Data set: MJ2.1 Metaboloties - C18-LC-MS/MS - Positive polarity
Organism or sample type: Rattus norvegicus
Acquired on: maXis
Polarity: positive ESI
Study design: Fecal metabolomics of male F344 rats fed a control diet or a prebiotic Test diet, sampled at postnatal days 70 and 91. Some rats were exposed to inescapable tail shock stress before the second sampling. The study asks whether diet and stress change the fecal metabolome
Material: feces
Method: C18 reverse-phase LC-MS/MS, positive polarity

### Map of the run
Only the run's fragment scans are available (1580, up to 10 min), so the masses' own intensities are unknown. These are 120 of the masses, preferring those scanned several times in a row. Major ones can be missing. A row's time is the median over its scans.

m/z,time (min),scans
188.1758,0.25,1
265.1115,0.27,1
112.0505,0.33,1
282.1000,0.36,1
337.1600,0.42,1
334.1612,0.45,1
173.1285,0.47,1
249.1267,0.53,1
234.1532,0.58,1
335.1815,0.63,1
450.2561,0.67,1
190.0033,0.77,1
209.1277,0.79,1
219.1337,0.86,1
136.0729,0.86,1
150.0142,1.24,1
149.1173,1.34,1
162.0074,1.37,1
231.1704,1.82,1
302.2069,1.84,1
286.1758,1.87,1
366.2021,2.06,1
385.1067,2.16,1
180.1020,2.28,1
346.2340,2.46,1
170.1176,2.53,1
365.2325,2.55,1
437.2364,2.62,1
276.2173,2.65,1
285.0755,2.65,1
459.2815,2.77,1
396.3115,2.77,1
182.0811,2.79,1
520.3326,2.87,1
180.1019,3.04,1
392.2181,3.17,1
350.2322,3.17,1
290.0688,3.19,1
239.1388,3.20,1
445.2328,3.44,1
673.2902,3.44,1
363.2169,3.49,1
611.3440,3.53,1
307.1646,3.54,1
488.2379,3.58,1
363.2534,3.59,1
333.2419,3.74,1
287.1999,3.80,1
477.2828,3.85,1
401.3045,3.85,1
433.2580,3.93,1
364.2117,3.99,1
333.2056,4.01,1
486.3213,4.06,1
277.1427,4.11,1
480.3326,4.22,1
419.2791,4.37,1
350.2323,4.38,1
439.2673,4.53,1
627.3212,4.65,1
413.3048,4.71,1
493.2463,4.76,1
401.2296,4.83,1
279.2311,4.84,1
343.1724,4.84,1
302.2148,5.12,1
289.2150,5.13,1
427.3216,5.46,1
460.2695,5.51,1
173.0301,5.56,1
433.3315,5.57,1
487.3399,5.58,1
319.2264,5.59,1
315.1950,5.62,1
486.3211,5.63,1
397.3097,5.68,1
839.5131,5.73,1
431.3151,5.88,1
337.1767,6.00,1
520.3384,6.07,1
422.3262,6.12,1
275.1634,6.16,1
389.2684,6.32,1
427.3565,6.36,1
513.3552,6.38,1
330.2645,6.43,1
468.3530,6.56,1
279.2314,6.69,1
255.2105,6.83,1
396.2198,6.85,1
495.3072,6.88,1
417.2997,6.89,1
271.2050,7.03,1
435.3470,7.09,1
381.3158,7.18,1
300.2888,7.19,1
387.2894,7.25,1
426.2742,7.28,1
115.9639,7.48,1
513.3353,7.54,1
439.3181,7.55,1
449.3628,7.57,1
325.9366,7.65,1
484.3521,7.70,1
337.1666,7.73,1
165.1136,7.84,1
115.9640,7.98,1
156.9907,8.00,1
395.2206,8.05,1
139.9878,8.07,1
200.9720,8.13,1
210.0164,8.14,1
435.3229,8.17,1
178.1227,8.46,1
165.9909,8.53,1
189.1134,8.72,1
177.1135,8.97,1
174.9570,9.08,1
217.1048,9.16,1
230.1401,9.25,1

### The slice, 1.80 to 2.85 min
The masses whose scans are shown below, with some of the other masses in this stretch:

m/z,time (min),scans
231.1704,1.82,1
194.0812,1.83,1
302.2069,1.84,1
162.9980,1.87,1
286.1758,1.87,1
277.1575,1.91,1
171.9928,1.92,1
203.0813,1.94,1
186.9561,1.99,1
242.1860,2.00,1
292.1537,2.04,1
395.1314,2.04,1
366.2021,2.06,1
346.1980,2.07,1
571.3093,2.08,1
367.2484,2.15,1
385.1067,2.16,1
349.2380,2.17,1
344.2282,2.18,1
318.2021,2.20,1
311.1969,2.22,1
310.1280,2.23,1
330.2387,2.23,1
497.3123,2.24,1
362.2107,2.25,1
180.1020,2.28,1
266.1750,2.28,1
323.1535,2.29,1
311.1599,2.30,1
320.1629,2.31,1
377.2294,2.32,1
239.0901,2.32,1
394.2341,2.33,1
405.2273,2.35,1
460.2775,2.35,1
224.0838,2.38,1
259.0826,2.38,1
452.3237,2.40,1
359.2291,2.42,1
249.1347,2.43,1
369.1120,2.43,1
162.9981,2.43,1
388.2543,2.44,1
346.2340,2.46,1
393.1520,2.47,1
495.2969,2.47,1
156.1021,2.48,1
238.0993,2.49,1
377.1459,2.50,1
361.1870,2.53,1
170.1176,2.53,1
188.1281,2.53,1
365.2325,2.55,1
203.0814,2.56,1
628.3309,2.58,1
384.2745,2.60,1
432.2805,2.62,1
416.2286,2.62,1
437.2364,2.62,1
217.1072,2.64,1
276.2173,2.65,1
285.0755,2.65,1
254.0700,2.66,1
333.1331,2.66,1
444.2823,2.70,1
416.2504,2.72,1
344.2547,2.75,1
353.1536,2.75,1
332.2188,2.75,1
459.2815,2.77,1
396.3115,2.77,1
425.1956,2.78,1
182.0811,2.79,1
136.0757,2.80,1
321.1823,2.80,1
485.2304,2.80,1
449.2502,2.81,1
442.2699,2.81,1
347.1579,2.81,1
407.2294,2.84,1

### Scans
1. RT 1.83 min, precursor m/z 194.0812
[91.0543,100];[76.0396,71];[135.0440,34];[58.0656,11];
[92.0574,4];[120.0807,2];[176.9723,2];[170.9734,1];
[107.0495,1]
Phenylacetylglycine, O=C(O)CNC(=O)Cc1ccccc1; C10H11NO3, [M+H]+. No standard was run. (p = 0.93). Likely class: Carboxylic acids and derivatives.
Candidates for C10H11NO3 [M+H]+, with the chance of each: Phenylacetylglycine, O=C(O)CNC(=O)Cc1ccccc1 (93%); not listed (7%)
Assigned peaks: 58.0656 C3H8N+; 76.0396 C2H6NO2+; 91.0543 C7H7+ benzyl/tropylium; 135.0440 C8H7O2+ (C2H5NO lost)

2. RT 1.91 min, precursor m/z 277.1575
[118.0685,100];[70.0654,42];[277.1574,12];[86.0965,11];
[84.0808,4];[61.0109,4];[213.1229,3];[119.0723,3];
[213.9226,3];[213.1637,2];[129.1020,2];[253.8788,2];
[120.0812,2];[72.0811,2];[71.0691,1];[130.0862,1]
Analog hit: Met-Leu | CSCCC(N)C(=O)NC(CC(C)C)C(=O)O | [M+H]+ | delta +14.0157 | +CH2. Ion C12H25N2O3S+, neutral C12H24N2O3S. Reads as one more CH2 (methylated form or homolog). The scaffold is a hypothesis.
Assigned peaks: 61.0109 C2H5S+; 70.0654 C4H8N+; 84.0808 C5H10N+; 86.0965 C5H12N+; 118.0685 C5H12NS+; 120.0812 C8H10N+; 130.0862 C6H12NO2+; 277.1574 C12H25N2O3S+ precursor

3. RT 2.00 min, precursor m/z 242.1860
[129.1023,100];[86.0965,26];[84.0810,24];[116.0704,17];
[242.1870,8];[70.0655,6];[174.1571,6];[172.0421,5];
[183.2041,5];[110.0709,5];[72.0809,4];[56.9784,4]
Ion formula C12H24N3O2+; adduct and structure open. (p = 0.98). Likely class: Carboxylic acids and derivatives.
Candidates, with the chance of each: isoleucyl-lysine, CCC(C)C(N)C(=O)NC(CCCCN)C(=O)O as [M+H-H2O]+ (9%); 3-(4-aminobutyl)-6-(2-methylpropyl)piperazine-2,5-dione, CC(C)CC1NC(=O)C(CCCCN)NC1=O as [M+H]+ (8%); not listed (83%)
Assigned peaks: 70.0655 C4H8N+; 72.0809 C4H10N+; 84.0810 C5H10N+; 86.0965 C5H12N+; 110.0709 C5H8N3+; 116.0704 C5H10NO2+; 129.1023 C6H13N2O+; 242.1870 C12H24N3O2+ precursor

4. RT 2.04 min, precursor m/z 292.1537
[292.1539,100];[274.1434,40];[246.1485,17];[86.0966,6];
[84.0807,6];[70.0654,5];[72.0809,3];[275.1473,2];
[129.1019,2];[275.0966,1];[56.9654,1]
Ion formula probably C16H22NO4+. (p = 0.88).
Assigned peaks: 70.0654 C4H8N+; 72.0809 C4H10N+; 84.0807 C5H10N+; 86.0966 C5H12N+; 246.1485 C15H20NO2+ (CH2O2 lost); 274.1434 C16H20NO3+ (H2O lost); 292.1539 C16H22NO4+ precursor

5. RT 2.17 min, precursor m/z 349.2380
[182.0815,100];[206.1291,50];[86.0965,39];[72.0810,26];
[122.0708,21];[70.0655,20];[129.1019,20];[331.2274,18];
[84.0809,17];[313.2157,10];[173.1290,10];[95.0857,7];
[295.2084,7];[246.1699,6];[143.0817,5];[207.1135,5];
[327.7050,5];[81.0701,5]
Mass differences fit H2O to 331.2274. Small ions: 143.0817 C6H11N2O2+, 122.0708 C6H8N3+, 95.0857 C7H11+, 86.0965 C5H12N+, 84.0809 C5H10N+, 81.0701 C6H9+, 72.0810 C4H10N+, 70.0655 C4H8N+. Possible markers: 86.0965 (leucine or isoleucine immonium), 84.0809 (lysine or pipecolate immonium), 70.0655 (proline immonium). No formula scored well. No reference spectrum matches.

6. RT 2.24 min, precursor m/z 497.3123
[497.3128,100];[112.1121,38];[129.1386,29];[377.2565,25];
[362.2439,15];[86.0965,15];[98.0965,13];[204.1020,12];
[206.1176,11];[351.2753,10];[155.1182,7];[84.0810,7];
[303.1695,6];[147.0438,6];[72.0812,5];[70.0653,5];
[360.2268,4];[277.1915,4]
Likely formula C28H40N4O4 ([M+H]+, ion C28H41N4O4+). (p = 0.92).
Candidates for C28H40N4O4 [M+H]+, with the chance of each: O=C1CC(c2ccc(O)cc2)NCCCNCCCCN(C(=O)CCc2ccc(O)cc2)CCCN1 (in silico) (20%); not listed (80%)
Assigned peaks: 70.0653 C4H8N+; 72.0812 C4H10N+; 84.0810 C5H10N+; 86.0965 C5H12N+; 98.0965 C6H12N+; 112.1121 C7H14N+; 129.1386 C7H17N2+; 147.0438 C9H7O2+; 155.1182 C8H15N2O+; 204.1020 C12H14NO2+; 206.1176 C12H16NO2+; 277.1915 C16H25N2O2+; 303.1695 C17H23N2O3+; 351.2753 C19H35N4O2+; 360.2268 C20H30N3O3+; 362.2439 C20H32N3O3+; 497.3128 C28H41N4O4+ precursor

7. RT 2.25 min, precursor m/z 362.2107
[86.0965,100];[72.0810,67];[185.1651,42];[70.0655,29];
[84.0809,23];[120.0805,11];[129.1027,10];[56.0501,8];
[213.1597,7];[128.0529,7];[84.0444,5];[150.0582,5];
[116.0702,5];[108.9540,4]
Likely formula C16H31N3O4S ([M+H]+, ion C16H32N3O4S+). (p = 0.97). Likely class: Polypeptides.
Candidates for C16H31N3O4S [M+H]+, with the chance of each: Ile-Val-Met, CCC(C)C(N)C(=O)NC(C(=O)NC(CCSC)C(=O)O)C(C)C (19%); Leu-Val-Met, CSCCC(NC(=O)C(NC(=O)C(N)CC(C)C)C(C)C)C(=O)O (5%); Val-Ile-Met, CCC(C)C(NC(=O)C(N)C(C)C)C(=O)NC(CCSC)C(=O)O (4%); not listed (72%)
Assigned peaks: 56.0501 C3H6N+; 70.0655 C4H8N+; 72.0810 C4H10N+; 84.0444 C4H6NO+; 84.0809 C5H10N+; 86.0965 C5H12N+; 116.0702 C5H10NO2+; 120.0805 C8H10N+; 128.0529 C6H10NS+; 129.1027 C6H13N2O+; 150.0582 C5H12NO2S+; 185.1651 C10H21N2O+; 213.1597 C11H21N2O2+

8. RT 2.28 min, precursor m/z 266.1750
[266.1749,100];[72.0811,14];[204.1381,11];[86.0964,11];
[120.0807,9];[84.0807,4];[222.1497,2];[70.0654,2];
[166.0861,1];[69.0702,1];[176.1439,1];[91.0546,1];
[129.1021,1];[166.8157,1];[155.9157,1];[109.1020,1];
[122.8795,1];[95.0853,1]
Ion formula C15H24NO3+; adduct and structure open. (p = 0.98). Likely class: Carboxylic acids and derivatives.
Assigned peaks: 69.0702 C5H9+; 70.0654 C4H8N+; 72.0811 C4H10N+; 84.0807 C5H10N+; 86.0964 C5H12N+; 91.0546 C7H7+; 95.0853 C7H11+; 109.1020 C8H13+; 120.0807 C8H10N+; 166.0861 C9H12NO2+; 176.1439 C12H18N+ (C3H6O3 lost); 204.1381 C13H18NO+ (C2H6O2 lost); 222.1497 C13H20NO2+ (C2H4O lost); 266.1749 C15H24NO3+ precursor

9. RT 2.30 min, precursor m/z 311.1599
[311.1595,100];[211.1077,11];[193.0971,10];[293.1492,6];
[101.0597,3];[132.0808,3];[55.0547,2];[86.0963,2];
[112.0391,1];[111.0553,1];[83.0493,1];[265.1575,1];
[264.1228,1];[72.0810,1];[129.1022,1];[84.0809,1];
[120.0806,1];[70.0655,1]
Ion formula probably C15H23N2O5+. (p = 0.68).
Candidates for C15H22N2O5 [M+H]+, with the chance of each: 5-[[3-(4-carboxybutoxy)-2-pyridinyl]amino]pentanoic acid, O=C(O)CCCCNc1ncccc1OCCCCC(=O)O (31%); O=C(O)CCCCN(CCCCC(=O)O)c1ncccc1O (in silico) (3%); not listed (66%)
Assigned peaks: 55.0547 C4H7+; 70.0655 C4H8N+; 72.0810 C4H10N+; 83.0493 C5H7O+; 84.0809 C5H10N+; 86.0963 C5H12N+; 101.0597 C5H9O2+; 111.0553 C5H7N2O+; 112.0391 C5H6NO2+; 120.0806 C8H10N+; 129.1022 C6H13N2O+; 132.0808 C9H10N+; 193.0971 C10H13N2O2+; 211.1077 C10H15N2O3+; 264.1228 C14H18NO4+ (CH5NO lost); 293.1492 C15H21N2O4+ (H2O lost); 311.1595 C15H23N2O5+ precursor

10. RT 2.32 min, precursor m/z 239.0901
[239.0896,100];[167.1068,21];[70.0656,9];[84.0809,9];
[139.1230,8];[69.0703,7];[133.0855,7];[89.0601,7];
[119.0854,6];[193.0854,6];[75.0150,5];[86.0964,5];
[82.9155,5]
Mass differences fit CH2O2 to 193.0854. Small ions: 119.0854 C9H11+, 89.0601 C4H9O2+, 86.0964 C5H12N+, 84.0809 C5H10N+, 70.0656 C4H8N+, 69.0703 C5H9+. Possible markers: 89.0601 (polyethylene glycol unit), 86.0964 (leucine or isoleucine immonium), 84.0809 (lysine or pipecolate immonium). No formula scored well. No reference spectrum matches.

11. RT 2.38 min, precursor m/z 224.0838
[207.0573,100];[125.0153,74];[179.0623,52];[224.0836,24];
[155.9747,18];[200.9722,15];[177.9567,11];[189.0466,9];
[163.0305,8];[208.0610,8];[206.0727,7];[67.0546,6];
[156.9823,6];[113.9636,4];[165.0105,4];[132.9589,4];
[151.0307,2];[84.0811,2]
Ion formula C12H15ClNO+; adduct and structure open. (p = 1.00). Likely class: Benzene and substituted derivatives.
Assigned peaks: 67.0546 C5H7+; 125.0153 C7H6Cl+ (C5H9NO lost); 163.0305 C10H8Cl+ (C2H7NO lost); 165.0105 C9H6ClO+ (C3H9N lost); 179.0623 C11H12Cl+ (CH3NO lost); 189.0466 C12H10Cl+ (H2O + NH3 lost); 206.0727 C12H13ClN+ (H2O lost); 207.0573 C12H12ClO+ (NH3 lost); 224.0836 C12H15ClNO+ precursor

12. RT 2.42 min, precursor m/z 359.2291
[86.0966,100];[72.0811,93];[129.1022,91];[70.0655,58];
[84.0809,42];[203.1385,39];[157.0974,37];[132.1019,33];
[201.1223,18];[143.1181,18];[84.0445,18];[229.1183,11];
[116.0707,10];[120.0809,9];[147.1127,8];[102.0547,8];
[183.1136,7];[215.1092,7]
Likely formula C16H30N4O5 ([M+H]+, ion C16H31N4O5+). (p = 0.96). Likely class: Polypeptides.
Candidates for C16H30N4O5 [M+H]+, with the chance of each: CCC(C)C(NC(=O)C(C)NC(=O)C(NC(=O)CN)C(C)C)C(=O)O (in silico) (13%); not listed (87%)
Assigned peaks: 70.0655 C4H8N+; 72.0811 C4H10N+; 84.0445 C4H6NO+; 84.0809 C5H10N+; 86.0966 C5H12N+; 102.0547 C4H8NO2+; 116.0707 C5H10NO2+; 120.0809 C8H10N+; 129.1022 C6H13N2O+; 132.1019 C6H14NO2+; 143.1181 C7H15N2O+; 147.1127 C6H15N2O2+; 157.0974 C7H13N2O2+; 183.1136 C9H15N2O2+; 201.1223 C9H17N2O3+; 203.1385 C9H19N2O3+; 229.1183 C10H17N2O4+

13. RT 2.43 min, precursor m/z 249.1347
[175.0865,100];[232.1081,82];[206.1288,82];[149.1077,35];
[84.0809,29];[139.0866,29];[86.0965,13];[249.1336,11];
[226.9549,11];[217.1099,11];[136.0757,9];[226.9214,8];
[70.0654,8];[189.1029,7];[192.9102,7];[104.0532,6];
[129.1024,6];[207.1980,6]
Ion formula probably C12H17N4O2+. (p = 0.67).
Assigned peaks: 70.0654 C4H8N+; 84.0809 C5H10N+; 86.0965 C5H12N+; 129.1024 C6H13N2O+; 136.0757 C8H10NO+; 139.0866 C7H11N2O+; 149.1077 C9H13N2+; 175.0865 C10H11N2O+ (C2H6N2O lost); 189.1029 C11H13N2O+ (CH4N2O lost); 206.1288 C11H16N3O+ (HNCO lost); 232.1081 C12H14N3O2+ (NH3 lost); 249.1336 C12H17N4O2+ precursor

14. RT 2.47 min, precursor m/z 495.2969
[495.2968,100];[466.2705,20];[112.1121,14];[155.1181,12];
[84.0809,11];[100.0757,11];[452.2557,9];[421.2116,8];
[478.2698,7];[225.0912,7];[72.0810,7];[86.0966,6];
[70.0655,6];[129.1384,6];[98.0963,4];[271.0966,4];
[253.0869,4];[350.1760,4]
Likely formula C28H38N4O4 ([M+H]+, ion C28H39N4O4+). (p = 0.93). Likely class: Macrolactams.
Candidates for C28H38N4O4 [M+H]+, with the chance of each: O=C1CC2NCCCNCCCCN(CCCN1)C(=O)CCc1ccc(O)c(c1)Oc1ccc2cc1 (in silico) (17%); O=C1CC2NCCCNCCCCN(CCCN1)C(=O)C(Cc1ccc(O)cc1)c1cc2ccc1O (in silico) (3%); not listed (80%)
Assigned peaks: 70.0655 C4H8N+; 72.0810 C4H10N+; 84.0809 C5H10N+; 86.0966 C5H12N+; 98.0963 C6H12N+; 100.0757 C5H10NO+; 112.1121 C7H14N+; 129.1384 C7H17N2+; 155.1181 C8H15N2O+; 225.0912 C15H13O2+; 253.0869 C16H13O3+; 350.1760 C22H24NO3+; 421.2116 C25H29N2O4+ (C3H10N2 lost); 452.2557 C26H34N3O4+ (C2H5N lost); 466.2705 C27H36N3O4+ (CH3N lost); 478.2698 C28H36N3O4+ (NH3 lost); 495.2968 C28H39N4O4+ precursor

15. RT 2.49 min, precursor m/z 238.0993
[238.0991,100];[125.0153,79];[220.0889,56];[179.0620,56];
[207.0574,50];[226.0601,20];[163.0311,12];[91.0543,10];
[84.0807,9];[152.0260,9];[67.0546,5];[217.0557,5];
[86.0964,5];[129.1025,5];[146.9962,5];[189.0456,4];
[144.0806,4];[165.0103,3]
Ketamine, CNC1(c2ccccc2Cl)CCCCC1=O; C13H16ClNO, [M+H]+. No standard was run. (p = 0.92). Likely class: Benzene and substituted derivatives.
Candidates for C13H16ClNO [M+H]+, with the chance of each: Ketamine, CNC1(c2ccccc2Cl)CCCCC1=O (92%); not listed (8%)
Assigned peaks: 67.0546 C5H7+; 84.0807 C5H10N+; 86.0964 C5H12N+; 91.0543 C7H7+; 125.0153 C7H6Cl+ chlorobenzyl; 144.0806 C10H10N+ (C3H7ClO lost); 152.0260 C8H7ClN+ (C5H10O lost); 163.0311 C10H8Cl+ (C3H9NO lost); 165.0103 C9H6ClO+ (C4H11N lost); 179.0620 C11H12Cl+ (C2H5NO lost); 189.0456 C12H10Cl+; 207.0574 C12H12ClO+ (CH5N lost); 220.0889 C13H15ClN+ (H2O lost); 238.0991 C13H17ClNO+ precursor

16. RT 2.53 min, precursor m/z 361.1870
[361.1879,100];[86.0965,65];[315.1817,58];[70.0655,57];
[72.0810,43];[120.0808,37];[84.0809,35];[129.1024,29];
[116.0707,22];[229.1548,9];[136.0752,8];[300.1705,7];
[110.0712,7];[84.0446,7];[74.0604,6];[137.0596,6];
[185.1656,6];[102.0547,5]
Ion formula C18H25N4O4+; adduct and structure open. (p = 0.92).
Assigned peaks: 70.0655 C4H8N+; 72.0810 C4H10N+; 74.0604 C3H8NO+; 84.0446 C4H6NO+; 84.0809 C5H10N+; 86.0965 C5H12N+; 102.0547 C4H8NO2+; 110.0712 C5H8N3+; 116.0707 C5H10NO2+; 120.0808 C8H10N+; 129.1024 C6H13N2O+; 136.0752 C8H10NO+; 137.0596 C8H9O2+; 185.1656 C10H21N2O+; 229.1548 C11H21N2O3+; 300.1705 C17H22N3O2+ (CH3NO2 lost); 315.1817 C17H23N4O2+ (CH2O2 lost); 361.1879 C18H25N4O4+ precursor

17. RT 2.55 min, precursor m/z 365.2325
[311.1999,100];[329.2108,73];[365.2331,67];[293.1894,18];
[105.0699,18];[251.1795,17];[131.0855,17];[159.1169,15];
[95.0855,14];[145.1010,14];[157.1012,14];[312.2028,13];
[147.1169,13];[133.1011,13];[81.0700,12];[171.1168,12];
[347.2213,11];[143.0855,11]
Likely formula C21H32O5 ([M+H]+, ion C21H33O5+). (p = 0.86).
Candidates for C21H32O5 [M+H]+, with the chance of each: 18-Hydroxy-11-dehydrotetrahydrocorticosterone, CC12CCC(O)CC1CCC1C2C(=O)CC2(CO)C(C(=O)CO)CCC12 (14%); Tetrahydrocortisone, CC12CCC(O)CC1CCC1C2C(=O)CC2(C)C1CCC2(O)C(=O)CO (8%); Tetrahydroaldosterone, CC12CCC(O)CC1CCC1C2C2CC3(C(O)O2)C(C(=O)CO)CCC13 (4%); not listed (74%)
Assigned peaks: 81.0700 C6H9+; 95.0855 C7H11+; 105.0699 C8H9+; 131.0855 C10H11+; 133.1011 C10H13+; 143.0855 C11H11+; 145.1010 C11H13+; 147.1169 C11H15+; 157.1012 C12H13+; 159.1169 C12H15+; 171.1168 C13H15+; 251.1795 C19H23+; 293.1894 C21H25O+; 311.1999 C21H27O2+ (3 H2O lost); 329.2108 C21H29O3+ (2 H2O lost); 347.2213 C21H31O4+ (H2O lost); 365.2331 C21H33O5+ precursor

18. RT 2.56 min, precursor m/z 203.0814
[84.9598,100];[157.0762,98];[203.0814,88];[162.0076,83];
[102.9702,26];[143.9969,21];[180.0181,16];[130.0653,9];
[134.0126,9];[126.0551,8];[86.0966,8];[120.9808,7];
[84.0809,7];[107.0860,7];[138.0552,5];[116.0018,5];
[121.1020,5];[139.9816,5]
Probably not a sample metabolite as such: calcium adduct ion, CaC5H15N4O2+. (p = 0.64)

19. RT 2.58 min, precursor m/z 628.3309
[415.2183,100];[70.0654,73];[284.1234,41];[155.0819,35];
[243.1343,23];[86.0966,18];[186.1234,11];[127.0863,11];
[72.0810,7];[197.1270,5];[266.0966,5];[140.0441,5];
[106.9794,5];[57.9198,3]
Likely formula C27H45N7O10 ([M+H]+, ion C27H46N7O10+). (p = 0.90). Likely class: Carboxylic acids and derivatives.
Assigned peaks: 70.0654 C4H8N+; 72.0810 C4H10N+; 86.0966 C5H12N+; 127.0863 C6H11N2O+; 155.0819 C7H11N2O2+; 186.1234 C8H16N3O2+; 266.0966 C20H12N+; 284.1234 C12H18N3O5+; 415.2183 C18H31N4O7+

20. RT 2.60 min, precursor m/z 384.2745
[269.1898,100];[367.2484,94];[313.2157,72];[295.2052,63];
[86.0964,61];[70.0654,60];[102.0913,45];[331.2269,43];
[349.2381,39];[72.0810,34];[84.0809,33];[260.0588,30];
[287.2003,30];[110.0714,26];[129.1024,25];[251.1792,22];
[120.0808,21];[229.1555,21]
Ion formula C21H38NO5+; adduct and structure open. (p = 1.00).
Assigned peaks: 251.1792 C19H23+; 269.1898 C19H25O+; 287.2003 C19H27O2+; 295.2052 C21H27O+; 313.2157 C21H29O2+; 331.2269 C21H31O3+ (2 H2O + NH3 lost); 349.2381 C21H33O4+ (H2O + NH3 lost); 367.2484 C21H35O5+ (NH3 lost)

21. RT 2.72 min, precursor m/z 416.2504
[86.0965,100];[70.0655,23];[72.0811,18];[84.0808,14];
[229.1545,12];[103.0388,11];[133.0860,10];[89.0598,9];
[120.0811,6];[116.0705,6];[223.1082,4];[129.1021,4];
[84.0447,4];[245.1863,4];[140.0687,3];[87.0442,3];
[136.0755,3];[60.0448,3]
Likely formula C18H33N5O6 ([M+H]+, ion C18H34N5O6+). This scan alone may not settle the call. (p = 0.83).
Assigned peaks: 70.0655 C4H8N+; 72.0811 C4H10N+; 84.0808 C5H10N+; 86.0965 C5H12N+; 89.0598 C4H9O2+; 103.0388 C4H7O3+; 116.0705 C5H10NO2+; 120.0811 C8H10N+; 129.1021 C6H13N2O+; 133.0860 C6H13O3+; 223.1082 C11H15N2O3+; 229.1545 C11H21N2O3+

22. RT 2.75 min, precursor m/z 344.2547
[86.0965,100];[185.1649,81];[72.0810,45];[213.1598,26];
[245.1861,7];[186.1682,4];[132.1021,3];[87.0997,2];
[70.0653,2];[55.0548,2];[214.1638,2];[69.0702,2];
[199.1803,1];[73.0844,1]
Likely formula C17H33N3O4 ([M+H]+, ion C17H34N3O4+). (p = 0.99). Likely class: Polypeptides.
Candidates for C17H33N3O4 [M+H]+, with the chance of each: Val-Ile-Ile, CCC(C)C(NC(=O)C(NC(=O)C(N)C(C)C)C(C)CC)C(=O)O (6%); Val-Ile-Leu, CCC(C)C(NC(=O)C(N)C(C)C)C(=O)NC(CC(C)C)C(=O)O (4%); Val-Leu-Ile, CCC(C)C(NC(=O)C(CC(C)C)NC(=O)C(N)C(C)C)C(=O)O (3%); not listed (87%)
Assigned peaks: 72.0810 C4H10N+; 86.0965 C5H12N+; 185.1649 C10H21N2O+; 213.1598 C11H21N2O2+; 245.1861 C12H25N2O3+ (C5H9NO lost)

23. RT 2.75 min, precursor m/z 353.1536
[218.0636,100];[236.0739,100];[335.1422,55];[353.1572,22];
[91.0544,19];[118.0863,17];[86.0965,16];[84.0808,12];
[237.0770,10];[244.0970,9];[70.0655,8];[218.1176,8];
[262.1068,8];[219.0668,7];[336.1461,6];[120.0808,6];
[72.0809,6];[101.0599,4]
Mass differences fit H2O to 335.1422. Small ions: 120.0808 C8H10N+, 118.0863 C5H12NO2+, 91.0544 C7H7+, 86.0965 C5H12N+, 84.0808 C5H10N+, 72.0809 C4H10N+, 70.0655 C4H8N+. Possible markers: 91.0544 (benzyl or tropylium), 86.0965 (leucine or isoleucine immonium). Ranked ion formulas (unconfirmed): C17H25N2O4S+ 0.46. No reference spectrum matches.

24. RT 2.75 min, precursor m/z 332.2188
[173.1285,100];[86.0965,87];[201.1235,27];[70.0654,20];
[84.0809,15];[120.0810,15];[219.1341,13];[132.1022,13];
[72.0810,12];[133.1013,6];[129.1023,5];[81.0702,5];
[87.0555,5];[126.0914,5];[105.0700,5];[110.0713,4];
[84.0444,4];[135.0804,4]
Likely formula C15H29N3O5 ([M+H]+, ion C15H30N3O5+). (p = 0.95).
Candidates for C15H29N3O5 [M+H]+, with the chance of each: Ile-Ser-Ile, CCC(C)C(N)C(=O)NC(CO)C(=O)NC(C(=O)O)C(C)CC (11%); Leu-Ser-Leu, CC(C)CC(N)C(=O)NC(CO)C(=O)NC(CC(C)C)C(=O)O (6%); Ile-Ser-Leu, CCC(C)C(N)C(=O)NC(CO)C(=O)NC(CC(C)C)C(=O)O (4%); Leu-Ser-Ile, CCC(C)C(NC(=O)C(CO)NC(=O)C(N)CC(C)C)C(=O)O (4%); not listed (75%)
Assigned peaks: 70.0654 C4H8N+; 72.0810 C4H10N+; 81.0702 C6H9+; 84.0444 C4H6NO+; 84.0809 C5H10N+; 86.0965 C5H12N+; 87.0555 C3H7N2O+; 105.0700 C8H9+; 110.0713 C5H8N3+; 120.0810 C8H10N+; 126.0914 C7H12NO+; 129.1023 C6H13N2O+; 132.1022 C6H14NO2+; 133.1013 C10H13+; 135.0804 C9H11O+; 173.1285 C8H17N2O2+; 201.1235 C9H17N2O3+; 219.1341 C9H19N2O4+

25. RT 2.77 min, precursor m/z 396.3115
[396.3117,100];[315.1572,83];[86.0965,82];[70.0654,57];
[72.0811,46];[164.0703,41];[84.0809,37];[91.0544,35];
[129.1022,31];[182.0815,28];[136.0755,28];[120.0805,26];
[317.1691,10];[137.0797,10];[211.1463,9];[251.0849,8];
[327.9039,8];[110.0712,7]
Small ions: 120.0805 C8H10N+, 110.0712 C5H8N3+, 91.0544 C7H7+, 86.0965 C5H12N+, 84.0809 C5H10N+, 72.0811 C4H10N+, 70.0654 C4H8N+. Possible markers: 120.0805 (phenylalanine immonium), 91.0544 (benzyl or tropylium), 86.0965 (leucine or isoleucine immonium). No formula scored well. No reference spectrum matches.

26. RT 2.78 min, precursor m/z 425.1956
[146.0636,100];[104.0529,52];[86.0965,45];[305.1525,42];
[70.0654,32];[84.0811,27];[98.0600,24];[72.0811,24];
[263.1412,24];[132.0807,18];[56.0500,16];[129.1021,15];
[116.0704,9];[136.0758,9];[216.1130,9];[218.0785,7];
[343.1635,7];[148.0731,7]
Small ions: 136.0758 C8H10NO+, 132.0807 C9H10N+, 116.0704 C5H10NO2+, 86.0965 C5H12N+, 84.0811 C5H10N+, 72.0811 C4H10N+, 70.0654 C4H8N+, 56.0500 C3H6N+. Possible markers: 86.0965 (leucine or isoleucine immonium), 84.0811 (lysine or pipecolate immonium), 70.0654 (proline immonium). No formula scored well. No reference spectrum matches.

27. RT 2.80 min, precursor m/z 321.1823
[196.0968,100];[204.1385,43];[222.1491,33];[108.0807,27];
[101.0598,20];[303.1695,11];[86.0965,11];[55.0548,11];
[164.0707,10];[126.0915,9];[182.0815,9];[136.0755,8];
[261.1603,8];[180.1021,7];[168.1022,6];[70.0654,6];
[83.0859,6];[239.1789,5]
Ion formula probably C17H25N2O4+. This scan alone may not settle the call. (p = 0.66).
Assigned peaks: 55.0548 C4H7+; 70.0654 C4H8N+; 83.0859 C6H11+; 86.0965 C5H12N+; 101.0598 C5H9O2+; 108.0807 C7H10N+; 126.0915 C7H12NO+; 136.0755 C8H10NO+; 164.0707 C9H10NO2+; 168.1022 C9H14NO2+; 180.1021 C10H14NO2+; 182.0815 C9H12NO3+; 196.0968 C10H14NO3+; 204.1385 C13H18NO+; 222.1491 C13H20NO2+ (C4H5NO2 lost); 261.1603 C15H21N2O2+ (C2H4O2 lost); 303.1695 C17H23N2O3+ (H2O lost)

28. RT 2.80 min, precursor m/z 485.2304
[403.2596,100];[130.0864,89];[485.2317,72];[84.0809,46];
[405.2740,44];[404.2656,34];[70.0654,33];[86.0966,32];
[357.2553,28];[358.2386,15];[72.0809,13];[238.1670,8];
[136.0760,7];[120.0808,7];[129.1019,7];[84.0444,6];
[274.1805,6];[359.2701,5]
Mass differences fit SO3 to 405.2740. Small ions: 136.0760 C8H10NO+, 130.0864 C6H12NO2+, 120.0808 C8H10N+, 86.0966 C5H12N+, 84.0809 C5H10N+, 84.0444 C4H6NO+, 72.0809 C4H10N+, 70.0654 C4H8N+. Possible markers: 86.0966 (leucine or isoleucine immonium), 84.0809 (lysine or pipecolate immonium), 70.0654 (proline immonium). Ranked ion formulas (unconfirmed): C23H37N2O7S+ 0.23. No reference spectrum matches.

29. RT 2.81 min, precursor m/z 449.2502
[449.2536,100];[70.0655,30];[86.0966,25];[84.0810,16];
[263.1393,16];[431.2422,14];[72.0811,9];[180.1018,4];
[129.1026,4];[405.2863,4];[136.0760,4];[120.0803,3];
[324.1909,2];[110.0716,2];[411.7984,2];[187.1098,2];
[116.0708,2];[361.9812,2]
Small ions: 136.0760 C8H10NO+, 129.1026 C6H13N2O+, 120.0803 C8H10N+, 116.0708 C5H10NO2+, 86.0966 C5H12N+, 84.0810 C5H10N+, 72.0811 C4H10N+, 70.0655 C4H8N+. Possible markers: 86.0966 (leucine or isoleucine immonium), 84.0810 (lysine or pipecolate immonium), 70.0655 (proline immonium). Ranked ion formulas (unconfirmed): C21H33N6O5+ 0.31. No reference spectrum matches.

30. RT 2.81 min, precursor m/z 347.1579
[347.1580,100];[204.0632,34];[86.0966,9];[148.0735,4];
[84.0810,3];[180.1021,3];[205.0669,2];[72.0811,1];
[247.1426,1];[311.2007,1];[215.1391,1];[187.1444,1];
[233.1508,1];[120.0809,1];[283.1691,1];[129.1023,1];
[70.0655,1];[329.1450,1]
Small ions: 86.0966 C5H12N+, 84.0810 C5H10N+. Possible markers: 86.0966 (leucine or isoleucine immonium). Ranked ion formulas (unconfirmed): C16H24N2NaO5+ 0.13. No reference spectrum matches.

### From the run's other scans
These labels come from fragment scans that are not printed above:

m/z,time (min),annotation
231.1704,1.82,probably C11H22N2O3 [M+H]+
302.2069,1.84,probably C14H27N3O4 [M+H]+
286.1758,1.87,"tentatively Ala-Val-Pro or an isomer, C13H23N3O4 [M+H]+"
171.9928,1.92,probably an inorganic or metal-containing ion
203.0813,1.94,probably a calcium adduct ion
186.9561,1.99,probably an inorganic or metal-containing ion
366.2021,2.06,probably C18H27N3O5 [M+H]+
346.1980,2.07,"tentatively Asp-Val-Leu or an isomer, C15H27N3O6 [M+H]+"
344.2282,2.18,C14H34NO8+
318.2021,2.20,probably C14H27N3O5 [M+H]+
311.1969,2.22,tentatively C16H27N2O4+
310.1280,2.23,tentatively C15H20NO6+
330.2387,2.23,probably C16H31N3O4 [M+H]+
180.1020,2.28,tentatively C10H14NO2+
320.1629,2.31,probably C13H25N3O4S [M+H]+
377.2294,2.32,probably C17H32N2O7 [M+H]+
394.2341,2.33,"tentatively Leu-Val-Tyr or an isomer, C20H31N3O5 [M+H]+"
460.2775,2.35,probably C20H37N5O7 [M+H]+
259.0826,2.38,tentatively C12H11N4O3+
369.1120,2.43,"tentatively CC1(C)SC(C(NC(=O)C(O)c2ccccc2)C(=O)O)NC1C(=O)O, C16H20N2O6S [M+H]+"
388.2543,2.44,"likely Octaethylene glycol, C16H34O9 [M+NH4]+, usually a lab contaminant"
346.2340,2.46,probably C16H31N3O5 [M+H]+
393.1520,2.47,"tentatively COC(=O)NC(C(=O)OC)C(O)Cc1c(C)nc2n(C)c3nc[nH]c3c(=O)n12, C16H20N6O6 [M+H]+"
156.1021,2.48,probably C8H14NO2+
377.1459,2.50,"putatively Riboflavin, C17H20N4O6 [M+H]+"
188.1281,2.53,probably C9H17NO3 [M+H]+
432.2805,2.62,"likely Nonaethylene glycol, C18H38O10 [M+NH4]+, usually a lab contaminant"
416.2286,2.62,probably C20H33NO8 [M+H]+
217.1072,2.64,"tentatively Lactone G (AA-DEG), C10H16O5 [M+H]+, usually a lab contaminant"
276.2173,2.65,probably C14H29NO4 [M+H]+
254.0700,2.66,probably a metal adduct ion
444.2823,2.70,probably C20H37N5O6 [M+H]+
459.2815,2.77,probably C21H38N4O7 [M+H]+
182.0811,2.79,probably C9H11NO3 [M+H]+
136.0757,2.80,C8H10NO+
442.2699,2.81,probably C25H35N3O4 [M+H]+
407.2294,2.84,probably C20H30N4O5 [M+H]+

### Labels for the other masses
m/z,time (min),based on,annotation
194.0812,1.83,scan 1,"Phenylacetylglycine, C10H11NO3 [M+H]+"
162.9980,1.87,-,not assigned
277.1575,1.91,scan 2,probably C12H24N2O3S [M+H]+
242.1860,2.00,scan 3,C12H24N3O2+
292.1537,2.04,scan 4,tentatively C16H22NO4+
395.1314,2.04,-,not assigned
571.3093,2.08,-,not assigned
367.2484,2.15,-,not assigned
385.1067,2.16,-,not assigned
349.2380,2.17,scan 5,not assigned
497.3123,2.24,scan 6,probably C28H40N4O4 [M+H]+
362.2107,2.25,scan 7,probably C16H31N3O4S [M+H]+
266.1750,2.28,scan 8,C15H24NO3+
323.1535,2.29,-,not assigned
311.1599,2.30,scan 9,tentatively C15H23N2O5+
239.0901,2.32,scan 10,not assigned
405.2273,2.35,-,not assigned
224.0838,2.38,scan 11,C12H15ClNO+
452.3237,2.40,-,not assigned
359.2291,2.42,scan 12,probably C16H30N4O5 [M+H]+
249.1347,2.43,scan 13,tentatively C12H17N4O2+
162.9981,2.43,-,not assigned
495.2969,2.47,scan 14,probably C28H38N4O4 [M+H]+
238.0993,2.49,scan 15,"Ketamine, C13H16ClNO [M+H]+"
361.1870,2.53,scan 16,C18H25N4O4+
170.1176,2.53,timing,probably [M+H-H2O]+ of the molecule that gives 188.1281 (C9H17NO3)
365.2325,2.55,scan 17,probably C21H32O5 [M+H]+
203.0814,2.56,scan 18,probably a calcium adduct ion
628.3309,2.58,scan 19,probably C27H45N7O10 [M+H]+
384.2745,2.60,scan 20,C21H38NO5+
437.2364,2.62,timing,"probably [M+Na]+ of the molecule that gives 432.2805 (likely Nonaethylene glycol), usually a lab contaminant"
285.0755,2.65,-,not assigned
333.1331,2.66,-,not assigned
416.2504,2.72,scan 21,probably C18H33N5O6 [M+H]+
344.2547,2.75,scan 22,probably C17H33N3O4 [M+H]+
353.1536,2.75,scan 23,not assigned
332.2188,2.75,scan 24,probably C15H29N3O5 [M+H]+
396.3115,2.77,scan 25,not assigned
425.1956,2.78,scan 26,not assigned
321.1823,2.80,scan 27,tentatively C17H25N2O4+
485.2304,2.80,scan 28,not assigned
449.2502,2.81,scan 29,not assigned
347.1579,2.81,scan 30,not assigned

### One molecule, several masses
- At 2.53 min, 2 masses probably come from one molecule, C9H17NO3: 188.1281 [M+H]+ and 170.1176 [M+H-H2O]+.
- At 2.62 min, 2 masses probably come from one molecule, likely Nonaethylene glycol (C18H38O10), usually a lab contaminant: 432.2805 [M+NH4]+ and 437.2364 [M+Na]+.